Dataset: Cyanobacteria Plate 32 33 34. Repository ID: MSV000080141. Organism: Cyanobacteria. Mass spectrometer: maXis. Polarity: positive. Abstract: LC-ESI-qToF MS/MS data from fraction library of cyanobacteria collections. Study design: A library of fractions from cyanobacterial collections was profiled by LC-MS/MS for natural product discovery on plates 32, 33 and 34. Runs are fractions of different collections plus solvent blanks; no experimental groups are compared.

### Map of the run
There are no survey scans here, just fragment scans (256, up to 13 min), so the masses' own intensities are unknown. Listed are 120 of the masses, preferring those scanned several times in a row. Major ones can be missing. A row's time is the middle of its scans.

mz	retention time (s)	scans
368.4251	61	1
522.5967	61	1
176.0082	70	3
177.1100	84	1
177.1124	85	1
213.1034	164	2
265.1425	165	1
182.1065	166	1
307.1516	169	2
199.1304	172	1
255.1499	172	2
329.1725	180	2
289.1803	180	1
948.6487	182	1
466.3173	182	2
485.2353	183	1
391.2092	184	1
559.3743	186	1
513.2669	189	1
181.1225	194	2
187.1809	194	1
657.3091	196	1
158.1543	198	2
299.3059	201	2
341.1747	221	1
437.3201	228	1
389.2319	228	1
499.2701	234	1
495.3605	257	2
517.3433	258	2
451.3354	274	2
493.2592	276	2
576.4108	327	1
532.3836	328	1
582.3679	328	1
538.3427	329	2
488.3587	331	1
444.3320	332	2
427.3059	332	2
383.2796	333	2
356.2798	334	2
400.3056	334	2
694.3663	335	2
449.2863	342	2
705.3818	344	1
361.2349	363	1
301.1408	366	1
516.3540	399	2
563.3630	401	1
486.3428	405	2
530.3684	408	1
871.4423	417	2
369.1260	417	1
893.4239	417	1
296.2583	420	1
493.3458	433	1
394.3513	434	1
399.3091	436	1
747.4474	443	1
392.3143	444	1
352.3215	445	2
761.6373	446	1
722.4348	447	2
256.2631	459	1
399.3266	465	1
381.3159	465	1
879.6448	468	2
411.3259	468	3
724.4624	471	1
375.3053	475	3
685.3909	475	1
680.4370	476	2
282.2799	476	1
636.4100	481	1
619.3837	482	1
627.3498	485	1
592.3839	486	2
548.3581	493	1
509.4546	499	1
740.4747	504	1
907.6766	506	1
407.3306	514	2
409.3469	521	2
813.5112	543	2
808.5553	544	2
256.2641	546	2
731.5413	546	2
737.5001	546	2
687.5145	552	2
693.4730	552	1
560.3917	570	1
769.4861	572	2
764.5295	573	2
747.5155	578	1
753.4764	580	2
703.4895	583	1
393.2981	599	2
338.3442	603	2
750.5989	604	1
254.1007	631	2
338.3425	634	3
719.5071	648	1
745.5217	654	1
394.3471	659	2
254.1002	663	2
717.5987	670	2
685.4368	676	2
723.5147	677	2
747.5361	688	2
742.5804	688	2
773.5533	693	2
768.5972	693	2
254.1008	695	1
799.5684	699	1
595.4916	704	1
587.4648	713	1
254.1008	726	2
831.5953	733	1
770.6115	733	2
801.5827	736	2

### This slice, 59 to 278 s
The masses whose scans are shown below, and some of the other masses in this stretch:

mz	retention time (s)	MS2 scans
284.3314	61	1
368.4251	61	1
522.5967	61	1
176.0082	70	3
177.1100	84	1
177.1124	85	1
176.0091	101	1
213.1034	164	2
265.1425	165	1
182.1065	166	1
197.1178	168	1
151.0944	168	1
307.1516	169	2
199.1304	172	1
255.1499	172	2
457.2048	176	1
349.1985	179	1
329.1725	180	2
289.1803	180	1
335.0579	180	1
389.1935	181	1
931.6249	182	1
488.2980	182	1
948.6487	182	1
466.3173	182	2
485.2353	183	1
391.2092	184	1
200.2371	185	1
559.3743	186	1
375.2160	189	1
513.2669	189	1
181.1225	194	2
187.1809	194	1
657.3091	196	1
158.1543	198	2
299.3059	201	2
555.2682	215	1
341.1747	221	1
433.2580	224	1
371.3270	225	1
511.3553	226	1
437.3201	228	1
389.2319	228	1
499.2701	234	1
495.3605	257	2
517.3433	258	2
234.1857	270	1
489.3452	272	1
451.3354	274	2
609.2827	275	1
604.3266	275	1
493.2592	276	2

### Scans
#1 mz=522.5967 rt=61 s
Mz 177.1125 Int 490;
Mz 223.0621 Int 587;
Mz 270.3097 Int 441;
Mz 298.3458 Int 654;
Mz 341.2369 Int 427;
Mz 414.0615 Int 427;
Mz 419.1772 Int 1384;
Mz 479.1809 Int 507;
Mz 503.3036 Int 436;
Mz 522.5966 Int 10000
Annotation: Best ion formula, uncertain: C36H76N+.

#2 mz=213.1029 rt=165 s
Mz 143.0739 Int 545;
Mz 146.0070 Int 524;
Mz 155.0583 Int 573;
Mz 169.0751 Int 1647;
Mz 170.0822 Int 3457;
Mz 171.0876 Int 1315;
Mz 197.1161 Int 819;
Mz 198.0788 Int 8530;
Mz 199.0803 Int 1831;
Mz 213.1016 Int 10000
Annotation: Best ion formula, uncertain: C13H13N2O+. This spectrum alone may not be enough to confirm it. Confidence 0.75.
Ranked candidates for C13H12N2O [M+H]+: Harmine, COc1ccc2c(c1)[nH]c1c(C)nccc12 (0.55) | 4-Methoxy-1-methyl-9h-pyrido[3,4-b]indole, COc1cnc(C)c2[nH]c3ccccc3c12 (0.06) | not listed (0.39)
Peak assignments: 169.0751: C11H9N2+ | 198.0788: C12H10N2O+• | 213.1016: C13H13N2O+ precursor

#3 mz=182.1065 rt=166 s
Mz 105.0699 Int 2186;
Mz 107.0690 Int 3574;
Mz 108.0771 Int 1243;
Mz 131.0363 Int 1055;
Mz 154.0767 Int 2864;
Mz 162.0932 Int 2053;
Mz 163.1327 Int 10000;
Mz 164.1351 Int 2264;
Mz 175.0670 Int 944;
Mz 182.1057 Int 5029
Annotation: Low-mass fragments fit 105.0699 C8H9+. Formula: undetermined. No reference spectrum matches.

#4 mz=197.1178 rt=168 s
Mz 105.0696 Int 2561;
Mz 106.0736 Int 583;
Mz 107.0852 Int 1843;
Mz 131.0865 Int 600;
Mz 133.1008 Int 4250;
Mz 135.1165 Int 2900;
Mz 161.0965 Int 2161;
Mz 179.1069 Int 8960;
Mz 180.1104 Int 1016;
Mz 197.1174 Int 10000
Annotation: Level 2: Loliolide | C11H16O3 | [M+H]+ | CC1(C)CC(O)CC2(C)OC(=O)C=C12 Isomers are not excluded.
Peak assignments: 105.0696: C8H9+ | 107.0852: C8H11+ | 131.0865: C10H11+ | 133.1008: C10H13+ | 135.1165: C10H15+ | 161.0965: C11H13O+ | 179.1069: C11H15O2+ | 197.1174: C11H17O3+ precursor

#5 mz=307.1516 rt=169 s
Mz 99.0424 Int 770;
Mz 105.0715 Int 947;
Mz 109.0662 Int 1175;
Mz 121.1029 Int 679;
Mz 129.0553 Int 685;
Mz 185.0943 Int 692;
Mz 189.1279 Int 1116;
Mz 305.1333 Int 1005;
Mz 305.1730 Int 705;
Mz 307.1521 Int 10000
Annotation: Best ion formula, uncertain: C15H24NaO5+. A better scan would help confirm this.

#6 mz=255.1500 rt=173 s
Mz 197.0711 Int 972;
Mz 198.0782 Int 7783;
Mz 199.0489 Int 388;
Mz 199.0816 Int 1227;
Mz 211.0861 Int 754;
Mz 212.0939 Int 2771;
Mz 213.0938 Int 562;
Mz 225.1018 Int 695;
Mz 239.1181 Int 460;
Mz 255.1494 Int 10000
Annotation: C16H19N2O+; most likely C16H18N2O as [M+H]+. No structure assigned. Confidence 0.93.
Ranked candidates for C16H18N2O [M+H]+: 7-methoxy-1-(2-methylpropyl)-9H-pyrido[3,4-b]indole, COc1ccc2c(c1)[nH]c1c(CC(C)C)nccc12 (0.07) | COc1cccc2c1[nH]c1c(CC(C)C)nccc12 (in silico) (0.07) | not listed (0.86)
Peak assignments: 197.0711: C12H9N2O+ | 198.0782: C12H10N2O+• | 211.0861: C13H11N2O+ | 212.0939: C13H12N2O+• | 225.1018: C14H13N2O+ | 239.1181: C15H15N2O+ | 255.1494: C16H19N2O+ precursor

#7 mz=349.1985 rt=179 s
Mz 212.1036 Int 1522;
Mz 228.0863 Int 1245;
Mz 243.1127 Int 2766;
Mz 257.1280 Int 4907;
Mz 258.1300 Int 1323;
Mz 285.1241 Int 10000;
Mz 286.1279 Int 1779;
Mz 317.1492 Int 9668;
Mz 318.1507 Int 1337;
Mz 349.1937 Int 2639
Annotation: Formula: undetermined. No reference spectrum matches.

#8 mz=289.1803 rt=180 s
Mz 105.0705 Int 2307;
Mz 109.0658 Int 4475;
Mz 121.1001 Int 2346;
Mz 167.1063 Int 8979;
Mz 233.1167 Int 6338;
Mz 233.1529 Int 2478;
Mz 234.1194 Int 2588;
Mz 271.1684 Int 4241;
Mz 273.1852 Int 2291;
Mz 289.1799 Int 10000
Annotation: Ion formula C18H25O3+; adduct and structure open. Confidence 0.99.
Peak assignments: 105.0705: C8H9+ | 109.0658: C7H9O+ | 121.1001: C9H13+ | 167.1063: C10H15O2+ | 233.1167: C14H17O3+ | 233.1529: C15H21O2+ | 271.1684: C18H23O2+ | 289.1799: C18H25O3+ precursor

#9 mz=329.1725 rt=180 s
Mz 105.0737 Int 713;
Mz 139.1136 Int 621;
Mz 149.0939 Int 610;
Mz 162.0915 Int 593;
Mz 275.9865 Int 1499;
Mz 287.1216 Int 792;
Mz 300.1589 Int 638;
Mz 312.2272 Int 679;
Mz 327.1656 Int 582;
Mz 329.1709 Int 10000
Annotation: Best ion formula, uncertain: C18H26NaO4+. A better scan would help confirm this.

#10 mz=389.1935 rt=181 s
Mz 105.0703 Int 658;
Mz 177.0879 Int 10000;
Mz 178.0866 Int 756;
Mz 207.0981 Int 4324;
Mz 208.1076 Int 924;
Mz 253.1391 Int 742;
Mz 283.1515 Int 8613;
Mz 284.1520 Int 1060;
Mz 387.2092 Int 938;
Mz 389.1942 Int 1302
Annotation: Best ion formula, uncertain: C20H30NaO6+. A better scan would help confirm this. Confidence 0.81.
Peak assignments: 105.0703: C8H9+ | 177.0879: C9H14NaO2+ | 207.0981: C10H16NaO3+ | 283.1515: C13H24NaO5+ | 389.1942: C20H30NaO6+ precursor

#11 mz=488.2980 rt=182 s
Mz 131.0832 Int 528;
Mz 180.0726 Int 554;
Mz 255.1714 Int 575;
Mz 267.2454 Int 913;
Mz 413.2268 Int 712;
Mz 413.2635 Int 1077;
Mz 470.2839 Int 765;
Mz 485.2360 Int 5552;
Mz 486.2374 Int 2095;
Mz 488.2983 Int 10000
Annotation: Ion formula C26H43NNaO6+; adduct and structure open. A better scan would help confirm this.

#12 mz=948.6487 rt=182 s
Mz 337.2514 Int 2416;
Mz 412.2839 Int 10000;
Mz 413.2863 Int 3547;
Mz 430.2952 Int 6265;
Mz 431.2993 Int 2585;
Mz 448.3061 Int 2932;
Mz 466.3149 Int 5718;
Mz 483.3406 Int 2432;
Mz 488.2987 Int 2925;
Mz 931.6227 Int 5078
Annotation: Ion formula C52H90N3O12+; adduct and structure open. Another ion of the same compound would help confirm this. Confidence 0.94.
Peak assignments: 337.2514: C24H33O+ | 412.2839: C26H38NO3+ | 430.2952: C26H40NO4+ | 448.3061: C26H42NO5+ | 483.3406: C26H47N2O6+ | 931.6227: C52H87N2O12+

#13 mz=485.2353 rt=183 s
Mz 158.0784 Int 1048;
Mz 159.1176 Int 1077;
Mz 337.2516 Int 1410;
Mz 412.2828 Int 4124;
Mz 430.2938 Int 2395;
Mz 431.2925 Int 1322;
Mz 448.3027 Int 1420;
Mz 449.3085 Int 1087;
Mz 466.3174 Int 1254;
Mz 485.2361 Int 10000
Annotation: Low-mass fragments fit 159.1176 C12H15+. Formula: undetermined. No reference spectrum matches.

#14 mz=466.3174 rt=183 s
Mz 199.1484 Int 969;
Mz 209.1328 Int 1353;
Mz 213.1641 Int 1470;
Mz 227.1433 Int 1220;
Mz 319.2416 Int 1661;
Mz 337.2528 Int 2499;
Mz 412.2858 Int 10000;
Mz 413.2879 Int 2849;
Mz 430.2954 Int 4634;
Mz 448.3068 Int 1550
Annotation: [M+H]+, C26H43NO6, CC(CCC(=O)NCC(=O)O)C1CCC2C3C(O)CC4CC(O)CCC4(C)C3CC(O)C12C, glycocholic acid [level 2]. Class: Lipids and lipid-like molecules / Steroids and steroid derivatives.
Peak assignments: 199.1484: C15H19+ | 209.1328: C16H17+ | 213.1641: C16H21+ | 227.1433: C16H19O+ | 319.2416: C24H31+ | 337.2528: C24H33O+ | 412.2858: C26H38NO3+ | 430.2954: C26H40NO4+ | 448.3068: C26H42NO5+

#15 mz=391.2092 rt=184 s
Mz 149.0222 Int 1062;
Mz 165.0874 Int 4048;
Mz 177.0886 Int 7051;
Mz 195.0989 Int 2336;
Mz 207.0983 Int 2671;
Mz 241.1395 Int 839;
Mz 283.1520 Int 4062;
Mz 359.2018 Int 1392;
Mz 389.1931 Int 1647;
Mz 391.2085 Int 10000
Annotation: Best ion formula, uncertain: C20H32NaO6+. Confidence 0.53.
Peak assignments: 149.0222: C8H5O3+ | 165.0874: C8H14NaO2+ | 177.0886: C9H14NaO2+ | 195.0989: C9H16NaO3+ | 207.0983: C10H16NaO3+ | 241.1395: C11H22NaO4+ | 391.2085: C20H32NaO6+ precursor

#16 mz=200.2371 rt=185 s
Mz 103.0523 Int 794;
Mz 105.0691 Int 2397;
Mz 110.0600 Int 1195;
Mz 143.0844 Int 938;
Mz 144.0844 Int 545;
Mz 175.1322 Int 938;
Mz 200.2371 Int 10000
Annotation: Best ion formula, uncertain: C13H30N+.

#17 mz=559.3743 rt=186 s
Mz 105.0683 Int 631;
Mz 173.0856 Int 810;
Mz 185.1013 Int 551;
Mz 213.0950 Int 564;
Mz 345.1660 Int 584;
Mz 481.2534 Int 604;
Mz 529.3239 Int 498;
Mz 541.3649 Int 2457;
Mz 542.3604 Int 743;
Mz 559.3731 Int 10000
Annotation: Precursor loses H2O to 541.3649. Formula: undetermined. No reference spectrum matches.

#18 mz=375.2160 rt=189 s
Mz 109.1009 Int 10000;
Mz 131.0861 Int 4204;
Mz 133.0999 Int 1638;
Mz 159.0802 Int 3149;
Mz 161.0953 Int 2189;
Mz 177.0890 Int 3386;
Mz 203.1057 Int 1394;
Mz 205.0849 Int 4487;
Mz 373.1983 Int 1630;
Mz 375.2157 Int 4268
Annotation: C22H31O5+; most likely C22H30O5 as [M+H]+. No structure assigned. Confidence 0.83.
Peak assignments: 109.1009: C8H13+ | 131.0861: C10H11+ | 159.0802: C11H11O+ | 161.0953: C11H13O+ | 203.1057: C13H15O2+ | 205.0849: C12H13O3+ | 375.2157: C22H31O5+ precursor

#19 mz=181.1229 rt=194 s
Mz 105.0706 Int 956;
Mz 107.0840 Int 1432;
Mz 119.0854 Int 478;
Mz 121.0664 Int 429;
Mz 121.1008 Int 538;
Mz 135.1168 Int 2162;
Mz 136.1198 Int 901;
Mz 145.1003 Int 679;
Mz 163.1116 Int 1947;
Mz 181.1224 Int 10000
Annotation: [M+H]+ of C11H16O2, probably Dihydroactinidiolide, CC1(C)CCCC2(C)OC(=O)C=C12. Confidence 0.80. Likely class: Benzofurans.
Ranked candidates for C11H16O2 [M+H]+: Dihydroactinidiolide, CC1(C)CCCC2(C)OC(=O)C=C12 (0.80) | not listed (0.20)
Peak assignments: 105.0706: C8H9+ | 119.0854: C9H11+ | 121.1008: C9H13+ | 135.1168: C10H15+ | 145.1003: C11H13+ | 163.1116: C11H15O+ | 181.1224: C11H17O2+ precursor

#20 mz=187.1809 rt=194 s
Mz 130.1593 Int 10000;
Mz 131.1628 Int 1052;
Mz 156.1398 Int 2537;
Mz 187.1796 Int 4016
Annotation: C10H23N2O+; most likely C10H22N2O as [M+H]+. No structure assigned. Confidence 0.97. Likely class: Organic carbonic acids and derivatives.
Ranked candidates for C10H22N2O [M+H]+: 1,1-dibutyl-3-methylurea, CCCCN(CCCC)C(=O)NC (0.14) | not listed (0.86)
Peak assignments: 130.1593: C8H20N+ | 187.1796: C10H23N2O+ precursor

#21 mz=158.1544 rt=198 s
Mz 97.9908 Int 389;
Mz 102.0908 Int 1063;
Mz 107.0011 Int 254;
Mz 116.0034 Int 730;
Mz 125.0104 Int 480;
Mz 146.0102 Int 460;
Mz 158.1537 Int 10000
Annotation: C9H20NO+; most likely C9H19NO as [M+H]+. No structure assigned.

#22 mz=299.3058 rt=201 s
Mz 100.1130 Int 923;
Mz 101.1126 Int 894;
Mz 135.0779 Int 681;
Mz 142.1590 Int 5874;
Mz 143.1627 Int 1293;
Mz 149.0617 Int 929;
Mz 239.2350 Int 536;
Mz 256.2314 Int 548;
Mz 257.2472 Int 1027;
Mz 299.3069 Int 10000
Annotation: Low-mass fragments fit 142.1590 C9H20N+, 100.1130 C6H14N+. Formula candidates: C18H39N2O+ 0.19. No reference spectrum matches.

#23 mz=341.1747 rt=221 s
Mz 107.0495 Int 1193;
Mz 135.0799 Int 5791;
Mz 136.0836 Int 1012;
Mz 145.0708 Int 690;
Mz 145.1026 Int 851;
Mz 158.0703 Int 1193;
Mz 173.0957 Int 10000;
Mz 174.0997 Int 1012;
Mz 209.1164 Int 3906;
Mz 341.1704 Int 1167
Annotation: C21H25O4+; most likely C21H24O4 as [M+H]+. No structure assigned. Confidence 0.71.
Ranked candidates: C#CCOc1ccc(C(C)(C)c2ccc(OCC(O)CO)cc2)cc1 as [M+H]+ (0.07) | Bisphenol A (2,3-dihydroxypropyl) glycidyl ether, CC(C)(c1ccc(OCC(O)CO)cc1)c1ccc(OCC2CO2)cc1 as [M+H-H2O]+ (0.07) | not listed (0.86)
Peak assignments: 107.0495: C7H7O+ | 135.0799: C9H11O+ | 173.0957: C12H13O+ | 209.1164: C12H17O3+

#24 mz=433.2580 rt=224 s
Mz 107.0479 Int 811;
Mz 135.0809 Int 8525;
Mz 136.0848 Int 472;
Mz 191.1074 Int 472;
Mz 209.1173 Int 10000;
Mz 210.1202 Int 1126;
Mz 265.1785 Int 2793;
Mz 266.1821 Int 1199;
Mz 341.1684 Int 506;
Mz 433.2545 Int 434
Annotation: Tentatively CCCCOCC(O)COc1ccc(C(C)(C)c2ccc(OCC(O)CO)cc2)cc1 (C25H36O6, [M+H]+). Confidence 0.52.
Ranked candidates for C25H36O6 [M+H]+: CCCCOCC(O)COc1ccc(C(C)(C)c2ccc(OCC(O)CO)cc2)cc1 (0.52) | CC(C)COCC(O)COc1ccc(C(C)(C)c2ccc(OCC(O)CO)cc2)cc1 (in silico) (0.03) | not listed (0.45)
Peak assignments: 135.0809: C9H11O+ | 191.1074: C12H15O2+ | 209.1173: C12H17O3+ | 265.1785: C16H25O3+ | 433.2545: C25H37O6+ precursor

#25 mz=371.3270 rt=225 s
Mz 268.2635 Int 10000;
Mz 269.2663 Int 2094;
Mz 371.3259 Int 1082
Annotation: Best ion formula, uncertain: C21H43N2O3+. Confidence 0.77.
Peak assignments: 268.2635: C17H34NO+ | 371.3259: C21H43N2O3+ precursor

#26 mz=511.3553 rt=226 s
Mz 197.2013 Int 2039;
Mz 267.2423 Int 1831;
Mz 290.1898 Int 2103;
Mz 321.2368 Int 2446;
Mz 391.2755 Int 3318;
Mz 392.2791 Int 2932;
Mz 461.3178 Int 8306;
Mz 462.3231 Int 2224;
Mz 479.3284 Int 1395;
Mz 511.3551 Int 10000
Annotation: Precursor loses CH4O to 479.3284. Formula candidates: C28H51N2O4S+ 0.40. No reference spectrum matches.

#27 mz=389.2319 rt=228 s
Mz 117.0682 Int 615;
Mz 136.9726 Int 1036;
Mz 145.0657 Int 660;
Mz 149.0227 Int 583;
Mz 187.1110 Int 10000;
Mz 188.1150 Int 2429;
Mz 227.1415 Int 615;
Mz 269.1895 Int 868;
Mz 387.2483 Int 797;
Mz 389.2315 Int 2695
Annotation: C23H33O5+; most likely C23H32O5 as [M+H]+. No structure assigned. Confidence 0.95. Likely class: Prenol lipids.
Ranked candidates for C23H32O5 [M+H]+: CC(C)c1ccc2c(c1)C(=O)CC1C(C)(C(=O)OCC(O)CO)CCCC21C (in silico) (0.06) | CC(C)c1ccc2c(c1)C(=O)CC1C(C)(C(=O)OC(CO)CO)CCCC21C (in silico) (0.04) | not listed (0.90)
Peak assignments: 145.0657: C10H9O+ | 149.0227: C8H5O3+ | 187.1110: C13H15O+ | 227.1415: C16H19O+ | 269.1895: C19H25O+ | 389.2315: C23H33O5+ precursor

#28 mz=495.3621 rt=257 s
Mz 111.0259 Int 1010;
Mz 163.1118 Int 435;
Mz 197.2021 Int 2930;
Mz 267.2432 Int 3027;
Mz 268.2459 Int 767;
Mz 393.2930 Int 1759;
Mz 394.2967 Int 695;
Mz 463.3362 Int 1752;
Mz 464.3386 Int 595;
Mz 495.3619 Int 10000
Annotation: Precursor loses CH4O to 463.3362. Formula candidates: C28H51N2O3S+ 0.20. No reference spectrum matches.

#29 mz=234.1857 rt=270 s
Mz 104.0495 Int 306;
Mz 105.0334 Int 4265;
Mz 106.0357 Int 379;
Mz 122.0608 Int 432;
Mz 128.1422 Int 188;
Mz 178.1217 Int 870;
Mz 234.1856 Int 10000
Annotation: Tentatively N,N-dibutylbenzamide, CCCCN(CCCC)C(=O)c1ccccc1 (C15H23NO, [M+H]+). Confidence 0.51. Likely class: Benzene and substituted derivatives.
Ranked candidates for C15H23NO [M+H]+: N,N-dibutylbenzamide, CCCCN(CCCC)C(=O)c1ccccc1 (0.51) | not listed (0.49)
Peak assignments: 104.0495: C7H6N+ | 105.0334: C7H5O+ | 122.0608: C7H8NO+ | 128.1422: C8H18N+ | 178.1217: C11H16NO+ | 234.1856: C15H24NO+ precursor

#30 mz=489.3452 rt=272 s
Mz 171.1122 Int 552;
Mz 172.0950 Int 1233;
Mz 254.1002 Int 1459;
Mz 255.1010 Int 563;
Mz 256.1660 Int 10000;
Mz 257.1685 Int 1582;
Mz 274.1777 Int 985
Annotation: Elutes with scan 29, and together they fit one molecule, C15H23NO, as [M+H]+ there and [2M+Na]+ here. The ion is then C30H46N2NaO2+.
Peak assignments: 171.1122: C8H15N2O2+ | 256.1660: C15H23NNaO+ | 274.1777: C15H25NNaO2+

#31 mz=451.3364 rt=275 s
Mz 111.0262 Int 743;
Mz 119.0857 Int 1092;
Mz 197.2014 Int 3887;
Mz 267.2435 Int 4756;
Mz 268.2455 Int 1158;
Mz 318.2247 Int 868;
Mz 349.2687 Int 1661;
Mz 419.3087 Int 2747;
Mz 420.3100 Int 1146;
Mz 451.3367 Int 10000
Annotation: Precursor loses CH4O to 419.3087. Low-mass fragments fit 119.0857 C9H11+. Formula: undetermined. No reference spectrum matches.

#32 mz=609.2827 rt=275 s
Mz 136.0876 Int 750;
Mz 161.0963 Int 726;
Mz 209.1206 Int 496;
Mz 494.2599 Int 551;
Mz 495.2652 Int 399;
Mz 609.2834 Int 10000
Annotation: Tentatively CC(C)(c1ccc(O)cc1)c1ccc(OCC(O)COc2ccc(C(C)(C)c3ccc(OCC(O)CO)cc3)cc2)cc1 or a related isomer (C36H42O7, [M+Na]+). Another ion of the same compound would help confirm this. Confidence 0.52.
Peak assignments: 136.0876: C9H12O+• | 161.0963: C11H13O+ | 609.2834: C36H42NaO7+ precursor

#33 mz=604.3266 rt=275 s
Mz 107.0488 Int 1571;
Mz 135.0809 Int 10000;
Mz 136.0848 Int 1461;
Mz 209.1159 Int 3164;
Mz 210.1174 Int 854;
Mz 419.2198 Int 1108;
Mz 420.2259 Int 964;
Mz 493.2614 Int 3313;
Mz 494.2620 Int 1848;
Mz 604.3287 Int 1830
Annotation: Elutes with scan 32, and together they fit one molecule, C36H42O7, as [M+Na]+ there and [M+NH4]+ here. The ion is then C36H46NO7+.
Peak assignments: 107.0488: C7H7O+ | 135.0809: C9H11O+ | 209.1159: C12H17O3+ | 419.2198: C27H31O4+ | 604.3287: C36H46NO7+ precursor

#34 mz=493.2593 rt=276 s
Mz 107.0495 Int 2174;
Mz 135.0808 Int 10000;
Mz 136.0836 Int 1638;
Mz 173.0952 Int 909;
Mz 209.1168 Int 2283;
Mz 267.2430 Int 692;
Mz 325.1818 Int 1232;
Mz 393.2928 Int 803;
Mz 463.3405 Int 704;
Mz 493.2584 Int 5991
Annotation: C30H37O6+; most likely C30H36O6 as [M+H]+. No structure assigned. Confidence 0.88. Likely class: Benzene and substituted derivatives.
Ranked candidates for C30H36O6 [M+H]+: C=C(C)c1ccc(OCC(O)COc2ccc(C(C)(C)c3ccc(OCC(O)CO)cc3)cc2)cc1 (in silico) (0.18) | not listed (0.82)
Peak assignments: 107.0495: C7H7O+ | 135.0808: C9H11O+ | 173.0952: C12H13O+ | 209.1168: C12H17O3+ | 325.1818: C21H25O3+ | 493.2584: C30H37O6+ precursor

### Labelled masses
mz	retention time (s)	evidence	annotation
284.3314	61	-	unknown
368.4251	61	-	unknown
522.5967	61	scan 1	tentatively C36H76N+
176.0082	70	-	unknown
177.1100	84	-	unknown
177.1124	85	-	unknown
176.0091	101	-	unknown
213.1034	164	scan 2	tentatively C13H13N2O+
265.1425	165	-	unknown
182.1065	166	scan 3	unknown
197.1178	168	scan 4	putatively Loliolide, C11H16O3 [M+H]+
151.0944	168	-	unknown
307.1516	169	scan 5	tentatively C15H24NaO5+
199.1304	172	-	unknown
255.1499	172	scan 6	probably C16H18N2O [M+H]+
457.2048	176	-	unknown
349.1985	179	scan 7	unknown
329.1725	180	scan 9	tentatively C18H26NaO4+
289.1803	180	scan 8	C18H25O3+
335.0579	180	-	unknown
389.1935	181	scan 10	tentatively C20H30NaO6+
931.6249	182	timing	probably [2M+H]+ of the molecule that gives 466.3173 (putatively glycocholic acid)
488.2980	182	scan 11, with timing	probably [M+Na]+ of the molecule that gives 466.3173 (putatively glycocholic acid)
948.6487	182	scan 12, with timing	probably [2M+NH4]+ of the molecule that gives 466.3173 (putatively glycocholic acid)
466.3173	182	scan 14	putatively glycocholic acid, C26H43NO6 [M+H]+
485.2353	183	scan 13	unknown
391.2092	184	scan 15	tentatively C20H32NaO6+
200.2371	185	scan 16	tentatively C13H30N+
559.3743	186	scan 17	unknown
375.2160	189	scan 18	probably C22H30O5 [M+H]+
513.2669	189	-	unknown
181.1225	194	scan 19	likely Dihydroactinidiolide, C11H16O2 [M+H]+
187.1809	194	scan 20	probably C10H22N2O [M+H]+
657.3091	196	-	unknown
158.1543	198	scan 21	probably C9H19NO [M+H]+
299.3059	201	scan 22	unknown
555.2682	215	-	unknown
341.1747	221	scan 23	probably C21H24O4 [M+H]+
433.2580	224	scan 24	tentatively CCCCOCC(O)COc1ccc(C(C)(C)c2ccc(OCC(O)CO)cc2)cc1, C25H36O6 [M+H]+
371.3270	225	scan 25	tentatively C21H43N2O3+
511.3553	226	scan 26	unknown
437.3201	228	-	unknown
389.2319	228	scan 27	probably C23H32O5 [M+H]+
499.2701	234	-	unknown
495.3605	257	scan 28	unknown
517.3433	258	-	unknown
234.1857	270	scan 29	tentatively N,N-dibutylbenzamide, C15H23NO [M+H]+, usually a lab contaminant
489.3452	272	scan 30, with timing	probably [2M+Na]+ of the molecule that gives 234.1857 (tentatively N,N-dibutylbenzamide), usually a lab contaminant
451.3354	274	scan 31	unknown
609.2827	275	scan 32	tentatively CC(C)(c1ccc(O)cc1)c1ccc(OCC(O)COc2ccc(C(C)(C)c3ccc(OCC(O)CO)cc3)cc2)cc1 or an isomer, C36H42O7 [M+Na]+, usually a lab contaminant
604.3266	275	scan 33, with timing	probably [M+NH4]+ of the molecule that gives 609.2827 (C36H42O7), usually a lab contaminant
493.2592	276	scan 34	probably C30H36O6 [M+H]+

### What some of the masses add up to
- At 182 s, 4 masses probably come from one molecule, putatively glycocholic acid (C26H43NO6): 466.3173 [M+H]+, 488.2980 [M+Na]+, 931.6249 [2M+H]+ and 948.6487 [2M+NH4]+.
- At 270 s, 2 masses probably come from one molecule, tentatively N,N-dibutylbenzamide (C15H23NO), usually a lab contaminant: 234.1857 [M+H]+ and 489.3452 [2M+Na]+.
- At 275 s, 2 masses probably come from one molecule, tentatively CC(C)(c1ccc(O)cc1)c1ccc(OCC(O)COc2ccc(C(C)(C)c3ccc(OCC(O)CO)cc3)cc2)cc1 or an isomer (C36H42O7), usually a lab contaminant: 609.2827 [M+Na]+ and 604.3266 [M+NH4]+.